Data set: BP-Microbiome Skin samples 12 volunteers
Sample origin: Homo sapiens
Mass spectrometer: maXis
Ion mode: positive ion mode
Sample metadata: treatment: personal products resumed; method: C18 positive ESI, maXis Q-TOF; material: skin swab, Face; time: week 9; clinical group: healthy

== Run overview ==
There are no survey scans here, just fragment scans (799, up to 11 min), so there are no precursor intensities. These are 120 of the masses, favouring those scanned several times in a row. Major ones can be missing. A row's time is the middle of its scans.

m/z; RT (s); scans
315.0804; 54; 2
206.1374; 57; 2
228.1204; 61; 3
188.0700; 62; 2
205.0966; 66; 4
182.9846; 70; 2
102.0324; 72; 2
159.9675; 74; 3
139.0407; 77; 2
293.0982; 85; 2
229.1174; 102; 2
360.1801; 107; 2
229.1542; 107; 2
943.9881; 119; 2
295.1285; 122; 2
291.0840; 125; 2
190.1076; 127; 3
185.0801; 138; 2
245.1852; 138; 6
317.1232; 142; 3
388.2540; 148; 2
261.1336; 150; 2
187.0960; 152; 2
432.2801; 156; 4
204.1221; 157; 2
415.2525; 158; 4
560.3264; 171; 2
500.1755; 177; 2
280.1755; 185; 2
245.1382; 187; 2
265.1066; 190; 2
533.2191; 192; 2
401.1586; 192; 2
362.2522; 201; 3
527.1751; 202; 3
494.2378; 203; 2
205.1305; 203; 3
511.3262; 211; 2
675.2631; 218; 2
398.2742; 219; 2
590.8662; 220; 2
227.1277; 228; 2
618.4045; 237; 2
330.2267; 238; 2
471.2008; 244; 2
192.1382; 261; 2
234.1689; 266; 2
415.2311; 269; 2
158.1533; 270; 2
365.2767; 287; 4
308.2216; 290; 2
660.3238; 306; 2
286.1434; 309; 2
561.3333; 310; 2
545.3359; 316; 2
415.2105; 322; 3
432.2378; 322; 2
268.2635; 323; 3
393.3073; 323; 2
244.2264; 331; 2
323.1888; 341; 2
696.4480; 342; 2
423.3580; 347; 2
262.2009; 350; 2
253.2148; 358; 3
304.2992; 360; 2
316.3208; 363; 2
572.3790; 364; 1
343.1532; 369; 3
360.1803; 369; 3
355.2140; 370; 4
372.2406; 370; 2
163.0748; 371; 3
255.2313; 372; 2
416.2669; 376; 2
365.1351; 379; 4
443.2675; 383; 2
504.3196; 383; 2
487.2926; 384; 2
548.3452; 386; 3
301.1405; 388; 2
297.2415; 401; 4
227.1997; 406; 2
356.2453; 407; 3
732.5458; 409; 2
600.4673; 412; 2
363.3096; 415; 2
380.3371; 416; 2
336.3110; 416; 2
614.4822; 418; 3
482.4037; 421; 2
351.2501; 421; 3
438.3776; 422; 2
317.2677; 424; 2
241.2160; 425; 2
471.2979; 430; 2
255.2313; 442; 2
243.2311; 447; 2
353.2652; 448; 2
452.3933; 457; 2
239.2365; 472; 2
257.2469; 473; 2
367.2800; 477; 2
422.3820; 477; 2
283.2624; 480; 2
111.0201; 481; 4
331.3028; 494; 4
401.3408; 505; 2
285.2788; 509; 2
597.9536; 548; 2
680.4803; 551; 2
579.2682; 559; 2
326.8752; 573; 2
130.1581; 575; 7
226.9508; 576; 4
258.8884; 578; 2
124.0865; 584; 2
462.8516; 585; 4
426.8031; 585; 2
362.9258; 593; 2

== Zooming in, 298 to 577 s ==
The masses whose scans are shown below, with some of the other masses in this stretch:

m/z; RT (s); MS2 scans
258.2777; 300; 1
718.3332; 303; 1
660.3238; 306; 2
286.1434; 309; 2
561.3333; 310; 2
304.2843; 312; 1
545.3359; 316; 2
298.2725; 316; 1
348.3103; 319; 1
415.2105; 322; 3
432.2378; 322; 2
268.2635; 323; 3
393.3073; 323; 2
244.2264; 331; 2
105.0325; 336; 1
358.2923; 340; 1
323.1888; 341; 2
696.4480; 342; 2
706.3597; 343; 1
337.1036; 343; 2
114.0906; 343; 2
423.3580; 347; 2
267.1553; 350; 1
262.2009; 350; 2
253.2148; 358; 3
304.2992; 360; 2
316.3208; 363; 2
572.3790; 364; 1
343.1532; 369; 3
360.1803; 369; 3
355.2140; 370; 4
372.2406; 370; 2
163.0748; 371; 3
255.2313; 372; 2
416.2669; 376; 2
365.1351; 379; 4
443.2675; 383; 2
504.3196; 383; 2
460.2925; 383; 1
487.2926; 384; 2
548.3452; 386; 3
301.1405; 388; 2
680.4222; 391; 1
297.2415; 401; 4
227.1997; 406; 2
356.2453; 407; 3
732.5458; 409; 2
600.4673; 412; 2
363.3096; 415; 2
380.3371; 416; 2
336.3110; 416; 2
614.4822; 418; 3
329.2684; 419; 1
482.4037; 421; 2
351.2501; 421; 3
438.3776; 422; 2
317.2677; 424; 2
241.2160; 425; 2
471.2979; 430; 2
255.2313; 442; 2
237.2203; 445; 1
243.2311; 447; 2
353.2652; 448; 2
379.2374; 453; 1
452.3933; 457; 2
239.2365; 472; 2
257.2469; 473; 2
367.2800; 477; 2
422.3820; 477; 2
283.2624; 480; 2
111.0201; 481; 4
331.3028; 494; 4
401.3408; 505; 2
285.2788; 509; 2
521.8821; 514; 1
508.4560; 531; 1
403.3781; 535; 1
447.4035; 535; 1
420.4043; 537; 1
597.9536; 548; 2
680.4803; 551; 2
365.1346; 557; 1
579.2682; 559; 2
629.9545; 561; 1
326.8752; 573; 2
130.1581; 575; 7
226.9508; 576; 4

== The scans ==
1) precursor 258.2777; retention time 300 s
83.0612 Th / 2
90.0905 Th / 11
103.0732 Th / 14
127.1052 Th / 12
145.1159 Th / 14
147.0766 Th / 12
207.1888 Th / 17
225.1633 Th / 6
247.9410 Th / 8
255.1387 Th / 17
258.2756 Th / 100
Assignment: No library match. No confident formula. Fragments with one fitting formula: 90.0905 C4H12NO+.

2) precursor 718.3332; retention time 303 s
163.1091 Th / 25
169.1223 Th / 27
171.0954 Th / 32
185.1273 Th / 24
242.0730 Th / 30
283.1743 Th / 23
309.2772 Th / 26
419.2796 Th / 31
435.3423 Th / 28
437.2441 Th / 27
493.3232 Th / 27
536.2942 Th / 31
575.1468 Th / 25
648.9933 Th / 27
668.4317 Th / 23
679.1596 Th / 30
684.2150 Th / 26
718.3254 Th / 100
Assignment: C38H43F3N7O4+ fits the precursor's mass; [M+H]+ of C38H42F3N7O4. Structure not assigned.
Assigned peaks: 169.1223 C10H17O2+; 171.0954 C5H13F2N2O2+; 718.3254 precursor

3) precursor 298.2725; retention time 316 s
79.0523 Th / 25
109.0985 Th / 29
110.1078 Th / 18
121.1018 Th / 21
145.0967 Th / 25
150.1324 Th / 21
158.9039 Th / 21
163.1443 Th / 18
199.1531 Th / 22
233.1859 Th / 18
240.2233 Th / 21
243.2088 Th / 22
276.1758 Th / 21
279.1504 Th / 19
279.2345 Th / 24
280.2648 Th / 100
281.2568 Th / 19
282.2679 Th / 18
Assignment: Tentative composition C18H36NO2+. Some main peaks are unassigned, so the spectrum may be mixed.

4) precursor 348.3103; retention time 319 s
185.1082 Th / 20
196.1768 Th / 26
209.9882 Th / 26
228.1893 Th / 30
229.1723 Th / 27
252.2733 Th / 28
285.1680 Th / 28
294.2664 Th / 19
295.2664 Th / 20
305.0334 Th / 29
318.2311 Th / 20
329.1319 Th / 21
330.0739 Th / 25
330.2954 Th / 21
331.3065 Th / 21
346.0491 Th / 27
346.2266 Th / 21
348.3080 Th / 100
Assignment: Tentative composition C19H42NO4+. This ion alone may not settle the call. Some main peaks are unassigned, so the spectrum may be mixed.

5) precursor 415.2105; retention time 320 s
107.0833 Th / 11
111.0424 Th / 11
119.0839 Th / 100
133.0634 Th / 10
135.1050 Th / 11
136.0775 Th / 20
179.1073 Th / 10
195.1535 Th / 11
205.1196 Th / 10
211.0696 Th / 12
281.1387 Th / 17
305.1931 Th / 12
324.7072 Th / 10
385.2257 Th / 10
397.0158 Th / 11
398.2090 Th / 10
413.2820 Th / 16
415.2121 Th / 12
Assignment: C24H31O6+; most likely C24H30O6 as [M+H]+. No structure assigned.
Assigned peaks: 119.0839 C9H11+; 133.0634 C9H9O+; 179.1073 C11H15O2+; 281.1387 C15H21O5+; 415.2121 precursor
Possible structures for C24H30O6 [M+H]+ (probability): Dimethyldibenzylidene sorbitol, Cc1ccc(C2OC3COC(c4ccc(C)c(C)c4)OC3C(C(O)CO)O2)cc1C 0.13; CCc1ccc(C2OC3COC(c4ccc(CC)cc4)OC3C(C(O)CO)O2)cc1 0.11; something else 0.76

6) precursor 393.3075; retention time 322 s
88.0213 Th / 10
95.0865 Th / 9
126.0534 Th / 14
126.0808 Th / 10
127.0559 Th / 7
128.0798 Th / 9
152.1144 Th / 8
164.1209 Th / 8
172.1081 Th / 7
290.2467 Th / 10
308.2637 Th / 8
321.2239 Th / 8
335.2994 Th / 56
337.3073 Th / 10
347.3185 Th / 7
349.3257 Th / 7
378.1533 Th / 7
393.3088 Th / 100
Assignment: Composition C21H42N2NaO3+; not identified further. This ion alone may not settle the call.

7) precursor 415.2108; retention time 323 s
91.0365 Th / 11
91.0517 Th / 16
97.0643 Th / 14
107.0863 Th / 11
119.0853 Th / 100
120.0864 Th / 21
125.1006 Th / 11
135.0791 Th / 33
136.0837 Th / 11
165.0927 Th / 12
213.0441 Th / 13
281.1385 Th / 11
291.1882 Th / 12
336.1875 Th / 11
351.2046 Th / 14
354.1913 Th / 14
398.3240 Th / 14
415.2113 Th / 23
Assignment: C22H32NaO6+; most likely C22H32O6 as [M+Na]+. No structure assigned.
Assigned peaks: 97.0643 C6H9O+; 107.0863 C8H11+; 119.0853 C9H11+; 281.1385 C15H21O5+; 415.2113 precursor
Possible structures for C22H32O6 [M+Na]+ (probability): CC(=O)OCC(=CC(=O)O)CCC1C(C=O)=CC(O)C2C(C)(C)CCCC12C 0.43; something else 0.57

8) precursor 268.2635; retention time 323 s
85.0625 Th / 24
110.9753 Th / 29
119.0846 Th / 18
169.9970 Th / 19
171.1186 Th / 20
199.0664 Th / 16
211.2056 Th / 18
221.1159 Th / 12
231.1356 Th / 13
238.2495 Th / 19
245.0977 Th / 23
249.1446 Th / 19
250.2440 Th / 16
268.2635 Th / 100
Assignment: Tentative composition C17H34NO+. This scan alone may not settle the call. Some main peaks are unassigned, so the spectrum may be mixed.

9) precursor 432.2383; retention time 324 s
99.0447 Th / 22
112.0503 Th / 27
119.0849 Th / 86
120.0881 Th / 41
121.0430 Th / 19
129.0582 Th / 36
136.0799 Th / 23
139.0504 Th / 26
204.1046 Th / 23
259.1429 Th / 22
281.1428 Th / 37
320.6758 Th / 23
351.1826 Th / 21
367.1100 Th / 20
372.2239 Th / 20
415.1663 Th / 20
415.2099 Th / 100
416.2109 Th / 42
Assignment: Elutes with scan 5, and together they fit one molecule, C24H30O6, as [M+H]+ there and [M+NH4]+ here. So this ion is probably C24H34NO6+.

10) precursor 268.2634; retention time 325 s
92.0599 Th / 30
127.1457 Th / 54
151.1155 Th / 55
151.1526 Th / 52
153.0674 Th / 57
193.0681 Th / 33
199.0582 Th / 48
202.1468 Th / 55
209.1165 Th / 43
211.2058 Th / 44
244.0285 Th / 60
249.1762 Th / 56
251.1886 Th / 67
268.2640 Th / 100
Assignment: Tentative composition C17H34NO+. This scan alone may not settle the call. Some main peaks are unassigned, so the spectrum may be mixed.

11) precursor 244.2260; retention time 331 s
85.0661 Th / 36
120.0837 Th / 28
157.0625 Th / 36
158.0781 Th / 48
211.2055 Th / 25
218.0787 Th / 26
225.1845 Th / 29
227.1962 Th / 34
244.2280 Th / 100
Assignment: Tentative composition C14H30NO2+.

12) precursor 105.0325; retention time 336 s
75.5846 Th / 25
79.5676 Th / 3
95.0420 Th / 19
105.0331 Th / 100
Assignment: Tentative composition C7H5O+. This scan alone may not settle the call.

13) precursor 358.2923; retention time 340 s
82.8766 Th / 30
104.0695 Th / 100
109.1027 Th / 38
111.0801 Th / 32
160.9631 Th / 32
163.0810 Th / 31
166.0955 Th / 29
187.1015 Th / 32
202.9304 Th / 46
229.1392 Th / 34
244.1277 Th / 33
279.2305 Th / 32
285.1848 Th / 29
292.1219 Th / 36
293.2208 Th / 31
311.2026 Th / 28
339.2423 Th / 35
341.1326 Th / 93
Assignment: Tentative composition C20H40NO4+. This scan alone may not settle the call. Some main peaks are unassigned, so the spectrum may be mixed.

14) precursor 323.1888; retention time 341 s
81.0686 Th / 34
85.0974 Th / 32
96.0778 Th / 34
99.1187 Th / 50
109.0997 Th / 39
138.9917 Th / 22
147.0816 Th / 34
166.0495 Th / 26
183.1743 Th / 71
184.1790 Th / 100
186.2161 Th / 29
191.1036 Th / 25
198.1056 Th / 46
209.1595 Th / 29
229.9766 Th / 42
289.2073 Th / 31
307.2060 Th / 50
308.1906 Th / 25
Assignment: Composition C15H31O5S+; not identified further. This scan alone may not settle the call. Some main peaks are unassigned, so the spectrum may be mixed.

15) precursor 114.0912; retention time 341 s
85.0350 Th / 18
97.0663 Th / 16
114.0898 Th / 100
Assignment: Composition C6H12NO+; not identified further. This scan alone may not settle the call.

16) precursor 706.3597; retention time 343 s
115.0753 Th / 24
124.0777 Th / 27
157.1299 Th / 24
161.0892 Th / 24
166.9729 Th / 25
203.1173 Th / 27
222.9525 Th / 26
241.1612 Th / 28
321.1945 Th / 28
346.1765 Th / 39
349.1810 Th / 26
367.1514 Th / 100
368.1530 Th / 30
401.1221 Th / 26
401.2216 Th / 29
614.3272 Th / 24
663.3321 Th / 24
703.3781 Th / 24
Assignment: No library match. No confident formula.

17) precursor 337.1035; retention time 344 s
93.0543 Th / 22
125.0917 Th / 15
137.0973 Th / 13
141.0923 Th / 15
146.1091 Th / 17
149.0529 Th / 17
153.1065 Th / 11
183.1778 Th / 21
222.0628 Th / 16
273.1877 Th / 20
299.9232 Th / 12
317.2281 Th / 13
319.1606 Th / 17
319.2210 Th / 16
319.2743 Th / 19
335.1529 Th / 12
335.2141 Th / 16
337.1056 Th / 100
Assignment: Tentative composition C18H18NaO5+. This ion alone may not settle the call. Some main peaks are unassigned, so the spectrum may be mixed.

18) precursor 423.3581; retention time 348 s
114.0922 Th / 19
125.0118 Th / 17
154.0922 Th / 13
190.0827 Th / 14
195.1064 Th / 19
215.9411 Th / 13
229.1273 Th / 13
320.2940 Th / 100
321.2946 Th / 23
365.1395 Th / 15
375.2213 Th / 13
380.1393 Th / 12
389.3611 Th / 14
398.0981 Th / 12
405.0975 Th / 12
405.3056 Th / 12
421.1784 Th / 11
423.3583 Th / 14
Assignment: Tentative composition C25H47N2O3+. This scan alone may not settle the call. Some main peaks are unassigned, so the spectrum may be mixed.

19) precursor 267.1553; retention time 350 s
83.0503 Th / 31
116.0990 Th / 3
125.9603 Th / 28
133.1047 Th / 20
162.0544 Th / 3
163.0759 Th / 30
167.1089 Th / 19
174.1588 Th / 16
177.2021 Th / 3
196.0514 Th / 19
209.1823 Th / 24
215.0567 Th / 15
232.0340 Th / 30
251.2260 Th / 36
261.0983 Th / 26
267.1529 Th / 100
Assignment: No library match. No confident formula. Fragments with one fitting formula: 174.1588 C8H20N3O+, 83.0503 C5H7O+.

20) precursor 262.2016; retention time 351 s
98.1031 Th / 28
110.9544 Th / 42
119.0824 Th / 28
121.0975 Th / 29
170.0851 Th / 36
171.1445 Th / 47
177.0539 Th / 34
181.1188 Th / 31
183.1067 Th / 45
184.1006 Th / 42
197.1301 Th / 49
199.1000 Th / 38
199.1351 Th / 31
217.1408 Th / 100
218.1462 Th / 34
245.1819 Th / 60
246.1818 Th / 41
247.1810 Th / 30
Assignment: Tentative composition C13H28NO4+. This scan alone may not settle the call. Some main peaks are unassigned, so the spectrum may be mixed.

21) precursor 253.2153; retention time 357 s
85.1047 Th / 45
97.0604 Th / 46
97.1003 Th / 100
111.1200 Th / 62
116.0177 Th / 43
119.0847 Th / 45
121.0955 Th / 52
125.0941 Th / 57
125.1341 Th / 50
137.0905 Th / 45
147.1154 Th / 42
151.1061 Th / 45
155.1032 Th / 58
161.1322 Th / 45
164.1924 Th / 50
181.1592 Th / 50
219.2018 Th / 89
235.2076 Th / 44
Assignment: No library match. No confident formula. Fragments with one fitting formula: 97.1003 C7H13+.

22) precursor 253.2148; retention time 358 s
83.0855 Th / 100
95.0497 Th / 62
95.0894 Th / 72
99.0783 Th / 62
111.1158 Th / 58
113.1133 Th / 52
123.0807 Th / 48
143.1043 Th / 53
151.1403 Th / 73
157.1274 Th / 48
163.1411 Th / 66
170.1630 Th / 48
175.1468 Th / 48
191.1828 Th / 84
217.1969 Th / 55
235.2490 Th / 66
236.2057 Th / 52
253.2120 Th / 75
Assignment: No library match. No confident formula. Fragments with one fitting formula: 111.1158 C8H15+, 83.0855 C6H11+.

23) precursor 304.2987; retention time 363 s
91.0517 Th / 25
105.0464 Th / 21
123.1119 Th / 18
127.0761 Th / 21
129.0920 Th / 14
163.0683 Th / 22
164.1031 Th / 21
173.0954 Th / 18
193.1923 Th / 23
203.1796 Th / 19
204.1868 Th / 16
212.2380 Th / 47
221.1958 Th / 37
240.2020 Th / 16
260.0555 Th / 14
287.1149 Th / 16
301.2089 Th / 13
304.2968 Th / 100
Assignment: [M]+ of C21H38N; a weak lead is Benzododecinium, CCCCCCCCCCCC[N+](C)(C)Cc1ccccc1 or something close to it. Some main peaks are unassigned, so the spectrum may be mixed.

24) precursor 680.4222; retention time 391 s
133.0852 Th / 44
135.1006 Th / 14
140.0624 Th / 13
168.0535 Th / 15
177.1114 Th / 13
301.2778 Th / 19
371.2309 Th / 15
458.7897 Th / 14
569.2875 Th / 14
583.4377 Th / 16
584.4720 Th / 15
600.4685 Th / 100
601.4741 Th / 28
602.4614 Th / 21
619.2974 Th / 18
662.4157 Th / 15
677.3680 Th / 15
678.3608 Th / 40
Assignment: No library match. No confident formula. Precursor loses SO3 to 600.4685. Fragments with one fitting formula: 135.1006 C6H15O3+.

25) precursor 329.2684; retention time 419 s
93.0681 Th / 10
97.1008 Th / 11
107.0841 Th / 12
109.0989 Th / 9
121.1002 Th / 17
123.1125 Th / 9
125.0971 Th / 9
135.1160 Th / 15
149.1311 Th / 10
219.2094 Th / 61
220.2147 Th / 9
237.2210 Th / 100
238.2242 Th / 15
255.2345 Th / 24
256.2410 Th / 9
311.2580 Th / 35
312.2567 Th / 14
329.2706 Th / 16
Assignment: C19H37O4+; most likely C19H36O4 as [M+H]+. No structure assigned.
Assigned peaks: 97.1008 C7H13+; 107.0841 C8H11+; 121.1002 C9H13+; 125.0971 C8H13O+; 135.1160 C10H15+; 149.1311 C11H17+; 219.2094 C16H27+; 237.2210 C16H29O+ (loss of C3H8O3); 311.2580 C19H35O3+ (loss of H2O); 329.2706 precursor

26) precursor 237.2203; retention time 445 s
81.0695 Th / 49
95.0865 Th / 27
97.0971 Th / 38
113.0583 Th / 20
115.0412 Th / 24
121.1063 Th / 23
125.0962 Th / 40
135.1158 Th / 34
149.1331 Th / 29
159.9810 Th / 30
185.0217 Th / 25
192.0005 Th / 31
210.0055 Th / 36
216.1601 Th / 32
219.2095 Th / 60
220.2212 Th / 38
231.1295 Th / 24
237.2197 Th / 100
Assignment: Tentative composition C16H29O+.

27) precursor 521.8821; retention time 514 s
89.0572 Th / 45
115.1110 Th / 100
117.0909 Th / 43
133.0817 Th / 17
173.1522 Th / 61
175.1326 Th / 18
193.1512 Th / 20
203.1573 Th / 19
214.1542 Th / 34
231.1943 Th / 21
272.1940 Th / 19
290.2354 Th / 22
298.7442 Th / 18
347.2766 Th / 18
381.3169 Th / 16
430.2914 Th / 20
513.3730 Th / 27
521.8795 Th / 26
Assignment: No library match. No confident formula.

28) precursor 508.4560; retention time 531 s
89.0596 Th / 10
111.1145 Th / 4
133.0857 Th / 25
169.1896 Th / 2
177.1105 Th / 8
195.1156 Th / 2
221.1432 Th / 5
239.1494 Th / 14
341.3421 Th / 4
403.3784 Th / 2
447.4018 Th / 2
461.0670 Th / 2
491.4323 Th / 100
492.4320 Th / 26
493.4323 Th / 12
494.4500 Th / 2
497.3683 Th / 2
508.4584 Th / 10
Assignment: C28H62NO6+; most likely C28H58O6 as [M+NH4]+. No structure assigned. Class: Organooxygen compounds.
Assigned peaks: 239.1494 C10H23O6+; 491.4323 C28H59O6+ (loss of NH3); 508.4584 precursor
Possible structures for C28H58O6 [M+NH4]+ (probability): 2-[2-[2-[2-(2-octadecoxyethoxy)ethoxy]ethoxy]ethoxy]ethanol, CCCCCCCCCCCCCCCCCCOCCOCCOCCOCCOCCO 0.44; something else 0.56

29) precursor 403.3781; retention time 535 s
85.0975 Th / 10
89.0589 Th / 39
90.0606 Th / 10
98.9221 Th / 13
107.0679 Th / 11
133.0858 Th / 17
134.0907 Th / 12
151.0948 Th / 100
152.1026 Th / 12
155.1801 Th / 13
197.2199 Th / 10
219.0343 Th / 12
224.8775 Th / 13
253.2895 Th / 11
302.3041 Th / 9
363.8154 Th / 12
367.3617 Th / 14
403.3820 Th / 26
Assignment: Composition C24H51O4+; not identified further. This ion alone may not settle the call.
Assigned peaks: 151.0948 C6H15O4+; 155.1801 C11H23+; 253.2895 C18H37+; 403.3820 precursor

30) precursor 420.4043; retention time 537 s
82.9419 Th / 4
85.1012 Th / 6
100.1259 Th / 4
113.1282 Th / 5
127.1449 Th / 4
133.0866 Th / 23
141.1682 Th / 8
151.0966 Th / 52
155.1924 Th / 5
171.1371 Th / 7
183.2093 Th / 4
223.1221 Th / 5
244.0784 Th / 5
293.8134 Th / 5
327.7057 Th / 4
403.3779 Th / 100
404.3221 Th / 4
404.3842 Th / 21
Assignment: C24H54NO4+; most likely C24H50O4 as [M+NH4]+. No structure assigned.
Assigned peaks: 85.1012 C6H13+; 151.0966 C6H15O4+; 171.1371 C10H19O2+; 183.2093 C13H27+; 403.3779 C24H51O4+ (loss of NH3)
Possible structures for C24H50O4 [M+NH4]+ (probability): 2-[2-(2-octadecoxyethoxy)ethoxy]ethanol, CCCCCCCCCCCCCCCCCCOCCOCCOCCO 0.50; CC(C)CCCCCCCCCCCCCCCOCCOCCOCCO (in silico) 0.03; something else 0.47

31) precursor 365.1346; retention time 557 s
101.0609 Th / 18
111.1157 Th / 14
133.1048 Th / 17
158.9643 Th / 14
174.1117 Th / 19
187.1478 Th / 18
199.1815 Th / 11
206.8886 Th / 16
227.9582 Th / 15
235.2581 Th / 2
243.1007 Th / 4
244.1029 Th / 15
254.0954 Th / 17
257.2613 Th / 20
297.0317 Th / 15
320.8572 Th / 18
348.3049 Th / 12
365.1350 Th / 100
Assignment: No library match. No confident formula. Fragments with one fitting formula: 111.1157 C8H15+, 101.0609 C5H9O2+.

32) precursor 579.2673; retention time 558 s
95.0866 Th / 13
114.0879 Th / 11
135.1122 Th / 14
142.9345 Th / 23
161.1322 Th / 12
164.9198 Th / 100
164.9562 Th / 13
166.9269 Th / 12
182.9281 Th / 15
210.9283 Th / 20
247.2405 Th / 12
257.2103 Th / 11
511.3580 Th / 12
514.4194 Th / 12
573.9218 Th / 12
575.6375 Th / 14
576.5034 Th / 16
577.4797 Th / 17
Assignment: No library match. No confident formula. Fragments with one fitting formula: 161.1322 C12H17+, 95.0866 C7H11+.

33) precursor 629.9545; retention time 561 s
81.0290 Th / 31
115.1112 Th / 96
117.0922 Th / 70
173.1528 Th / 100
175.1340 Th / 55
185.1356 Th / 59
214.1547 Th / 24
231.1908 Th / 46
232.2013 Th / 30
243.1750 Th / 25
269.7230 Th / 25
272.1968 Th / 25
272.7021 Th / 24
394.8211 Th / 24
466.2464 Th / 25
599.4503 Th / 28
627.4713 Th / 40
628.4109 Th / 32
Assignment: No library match. No confident formula. Fragments with one fitting formula: 117.0922 C6H13O2+.

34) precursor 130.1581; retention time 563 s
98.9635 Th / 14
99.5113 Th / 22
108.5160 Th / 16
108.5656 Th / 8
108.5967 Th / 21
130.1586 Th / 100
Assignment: Tentative composition C8H20N+. This scan alone may not settle the call.

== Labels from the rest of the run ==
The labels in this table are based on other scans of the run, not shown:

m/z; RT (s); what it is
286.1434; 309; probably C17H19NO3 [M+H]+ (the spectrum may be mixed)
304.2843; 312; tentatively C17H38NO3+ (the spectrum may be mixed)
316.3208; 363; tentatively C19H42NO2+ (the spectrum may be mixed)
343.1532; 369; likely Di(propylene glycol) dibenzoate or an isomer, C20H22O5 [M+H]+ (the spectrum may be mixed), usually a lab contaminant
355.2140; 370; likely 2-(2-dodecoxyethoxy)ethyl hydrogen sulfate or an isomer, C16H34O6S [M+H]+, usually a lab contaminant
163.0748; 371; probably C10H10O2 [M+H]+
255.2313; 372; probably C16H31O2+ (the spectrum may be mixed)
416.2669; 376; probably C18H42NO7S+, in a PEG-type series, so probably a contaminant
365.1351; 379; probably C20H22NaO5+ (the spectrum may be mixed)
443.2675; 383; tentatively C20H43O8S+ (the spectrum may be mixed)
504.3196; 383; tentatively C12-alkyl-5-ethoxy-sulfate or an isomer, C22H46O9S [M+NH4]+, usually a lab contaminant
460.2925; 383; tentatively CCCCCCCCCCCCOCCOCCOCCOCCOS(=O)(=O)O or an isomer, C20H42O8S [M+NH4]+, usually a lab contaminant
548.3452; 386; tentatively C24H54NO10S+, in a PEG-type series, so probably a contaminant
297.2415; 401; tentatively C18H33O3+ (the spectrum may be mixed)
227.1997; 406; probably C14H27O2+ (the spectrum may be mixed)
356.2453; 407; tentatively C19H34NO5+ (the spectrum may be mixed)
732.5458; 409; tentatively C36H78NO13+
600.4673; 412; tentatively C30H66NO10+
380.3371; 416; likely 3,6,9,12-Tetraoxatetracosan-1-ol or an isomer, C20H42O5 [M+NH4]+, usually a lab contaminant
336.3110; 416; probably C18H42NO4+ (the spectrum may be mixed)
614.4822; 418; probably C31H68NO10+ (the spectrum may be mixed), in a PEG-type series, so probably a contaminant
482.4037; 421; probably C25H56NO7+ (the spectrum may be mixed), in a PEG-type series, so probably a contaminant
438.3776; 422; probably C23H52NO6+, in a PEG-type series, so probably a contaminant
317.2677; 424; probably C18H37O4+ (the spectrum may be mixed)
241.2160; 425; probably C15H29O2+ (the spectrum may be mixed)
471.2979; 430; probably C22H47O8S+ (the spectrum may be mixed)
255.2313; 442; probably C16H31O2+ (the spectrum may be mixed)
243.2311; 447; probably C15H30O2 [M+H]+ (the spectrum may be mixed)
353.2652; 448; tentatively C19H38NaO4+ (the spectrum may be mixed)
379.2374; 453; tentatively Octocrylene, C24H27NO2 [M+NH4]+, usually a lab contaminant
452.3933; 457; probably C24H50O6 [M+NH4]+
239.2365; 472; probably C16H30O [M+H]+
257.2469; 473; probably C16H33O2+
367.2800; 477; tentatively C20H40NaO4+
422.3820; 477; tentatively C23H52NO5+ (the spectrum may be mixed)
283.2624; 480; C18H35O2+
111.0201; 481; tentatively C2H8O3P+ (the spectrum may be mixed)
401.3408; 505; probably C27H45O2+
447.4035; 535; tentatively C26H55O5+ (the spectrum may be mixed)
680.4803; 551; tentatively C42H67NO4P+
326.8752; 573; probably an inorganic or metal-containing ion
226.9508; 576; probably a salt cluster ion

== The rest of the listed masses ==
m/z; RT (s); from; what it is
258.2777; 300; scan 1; not assigned
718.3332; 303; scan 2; probably C38H42F3N7O4 [M+H]+
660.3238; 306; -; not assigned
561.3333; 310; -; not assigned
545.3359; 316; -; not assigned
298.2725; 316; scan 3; tentatively C18H36NO2+ (the spectrum may be mixed)
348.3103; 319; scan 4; tentatively C19H42NO4+ (the spectrum may be mixed)
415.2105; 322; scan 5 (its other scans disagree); probably C24H30O6 [M+H]+
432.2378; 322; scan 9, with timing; probably [M+NH4]+ of the molecule that gives 415.2105 (C24H30O6)
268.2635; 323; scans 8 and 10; tentatively C17H34NO+ (the spectrum may be mixed)
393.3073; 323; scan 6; probably C21H42N2NaO3+
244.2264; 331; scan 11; tentatively C14H30NO2+
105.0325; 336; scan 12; tentatively C7H5O+
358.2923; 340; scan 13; tentatively C20H40NO4+ (the spectrum may be mixed)
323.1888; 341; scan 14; probably C15H31O5S+ (the spectrum may be mixed)
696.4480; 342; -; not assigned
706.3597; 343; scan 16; not assigned
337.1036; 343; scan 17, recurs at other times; tentatively C18H18NaO5+ (the spectrum may be mixed) (perhaps background, or a peak's tail)
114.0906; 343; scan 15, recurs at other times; probably C6H12NO+ (perhaps background, or a peak's tail)
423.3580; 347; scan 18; tentatively C25H47N2O3+ (the spectrum may be mixed)
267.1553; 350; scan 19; not assigned
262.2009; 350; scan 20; tentatively C13H28NO4+ (the spectrum may be mixed)
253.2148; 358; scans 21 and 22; not assigned
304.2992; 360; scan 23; tentatively Benzododecinium or an isomer, C21H38N [M]+ (the spectrum may be mixed), usually a lab contaminant
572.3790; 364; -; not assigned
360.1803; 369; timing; probably [M+NH4]+ of the molecule that gives 343.1532 (likely Di(propylene glycol) dibenzoate or an isomer), usually a lab contaminant
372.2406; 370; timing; probably [M+NH4]+ of the molecule that gives 355.2140 (likely 2-(2-dodecoxyethoxy)ethyl hydrogen sulfate or an isomer), usually a lab contaminant
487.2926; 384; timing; probably [M+H]+ of the molecule that gives 504.3196 (tentatively C12-alkyl-5-ethoxy-sulfate or an isomer), usually a lab contaminant
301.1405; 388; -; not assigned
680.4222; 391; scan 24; not assigned
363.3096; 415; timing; probably [M+H]+ of the molecule that gives 380.3371 (likely 3,6,9,12-Tetraoxatetracosan-1-ol or an isomer), usually a lab contaminant
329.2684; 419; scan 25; probably C19H36O4 [M+H]+
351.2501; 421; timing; probably [M+Na]+ of the molecule that gives 329.2684 (C19H36O4)
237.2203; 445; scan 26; tentatively C16H29O+
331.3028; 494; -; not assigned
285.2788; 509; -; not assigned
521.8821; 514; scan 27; not assigned
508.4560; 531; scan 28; probably C28H58O6 [M+NH4]+
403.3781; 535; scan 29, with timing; probably [M+H]+ of the molecule that gives 420.4043 (C24H50O4)
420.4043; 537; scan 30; probably C24H50O4 [M+NH4]+
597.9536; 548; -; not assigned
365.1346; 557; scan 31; not assigned
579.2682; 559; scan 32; not assigned
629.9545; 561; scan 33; not assigned
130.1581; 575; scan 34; tentatively C8H20N+

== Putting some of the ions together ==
- At 322 s, 2 masses probably come from one molecule, C24H30O6: 415.2105 [M+H]+ and 432.2378 [M+NH4]+.
- At 369 s, 2 masses probably come from one molecule, likely Di(propylene glycol) dibenzoate or an isomer (C20H22O5), usually a lab contaminant: 343.1532 [M+H]+ and 360.1803 [M+NH4]+.
- At 370 s, 2 masses probably come from one molecule, likely 2-(2-dodecoxyethoxy)ethyl hydrogen sulfate or an isomer (C16H34O6S), usually a lab contaminant: 355.2140 [M+H]+ and 372.2406 [M+NH4]+.
- At 383 s, 2 masses probably come from one molecule, tentatively C12-alkyl-5-ethoxy-sulfate or an isomer (C22H46O9S), usually a lab contaminant: 504.3196 [M+NH4]+ and 487.2926 [M+H]+.
- At 416 s, 2 masses probably come from one molecule, likely 3,6,9,12-Tetraoxatetracosan-1-ol or an isomer (C20H42O5), usually a lab contaminant: 380.3371 [M+NH4]+ and 363.3096 [M+H]+.
- At 419 s, 2 masses probably come from one molecule, C19H36O4: 329.2684 [M+H]+ and 351.2501 [M+Na]+.
- At 537 s, 2 masses probably come from one molecule, C24H50O4: 420.4043 [M+NH4]+ and 403.3781 [M+H]+.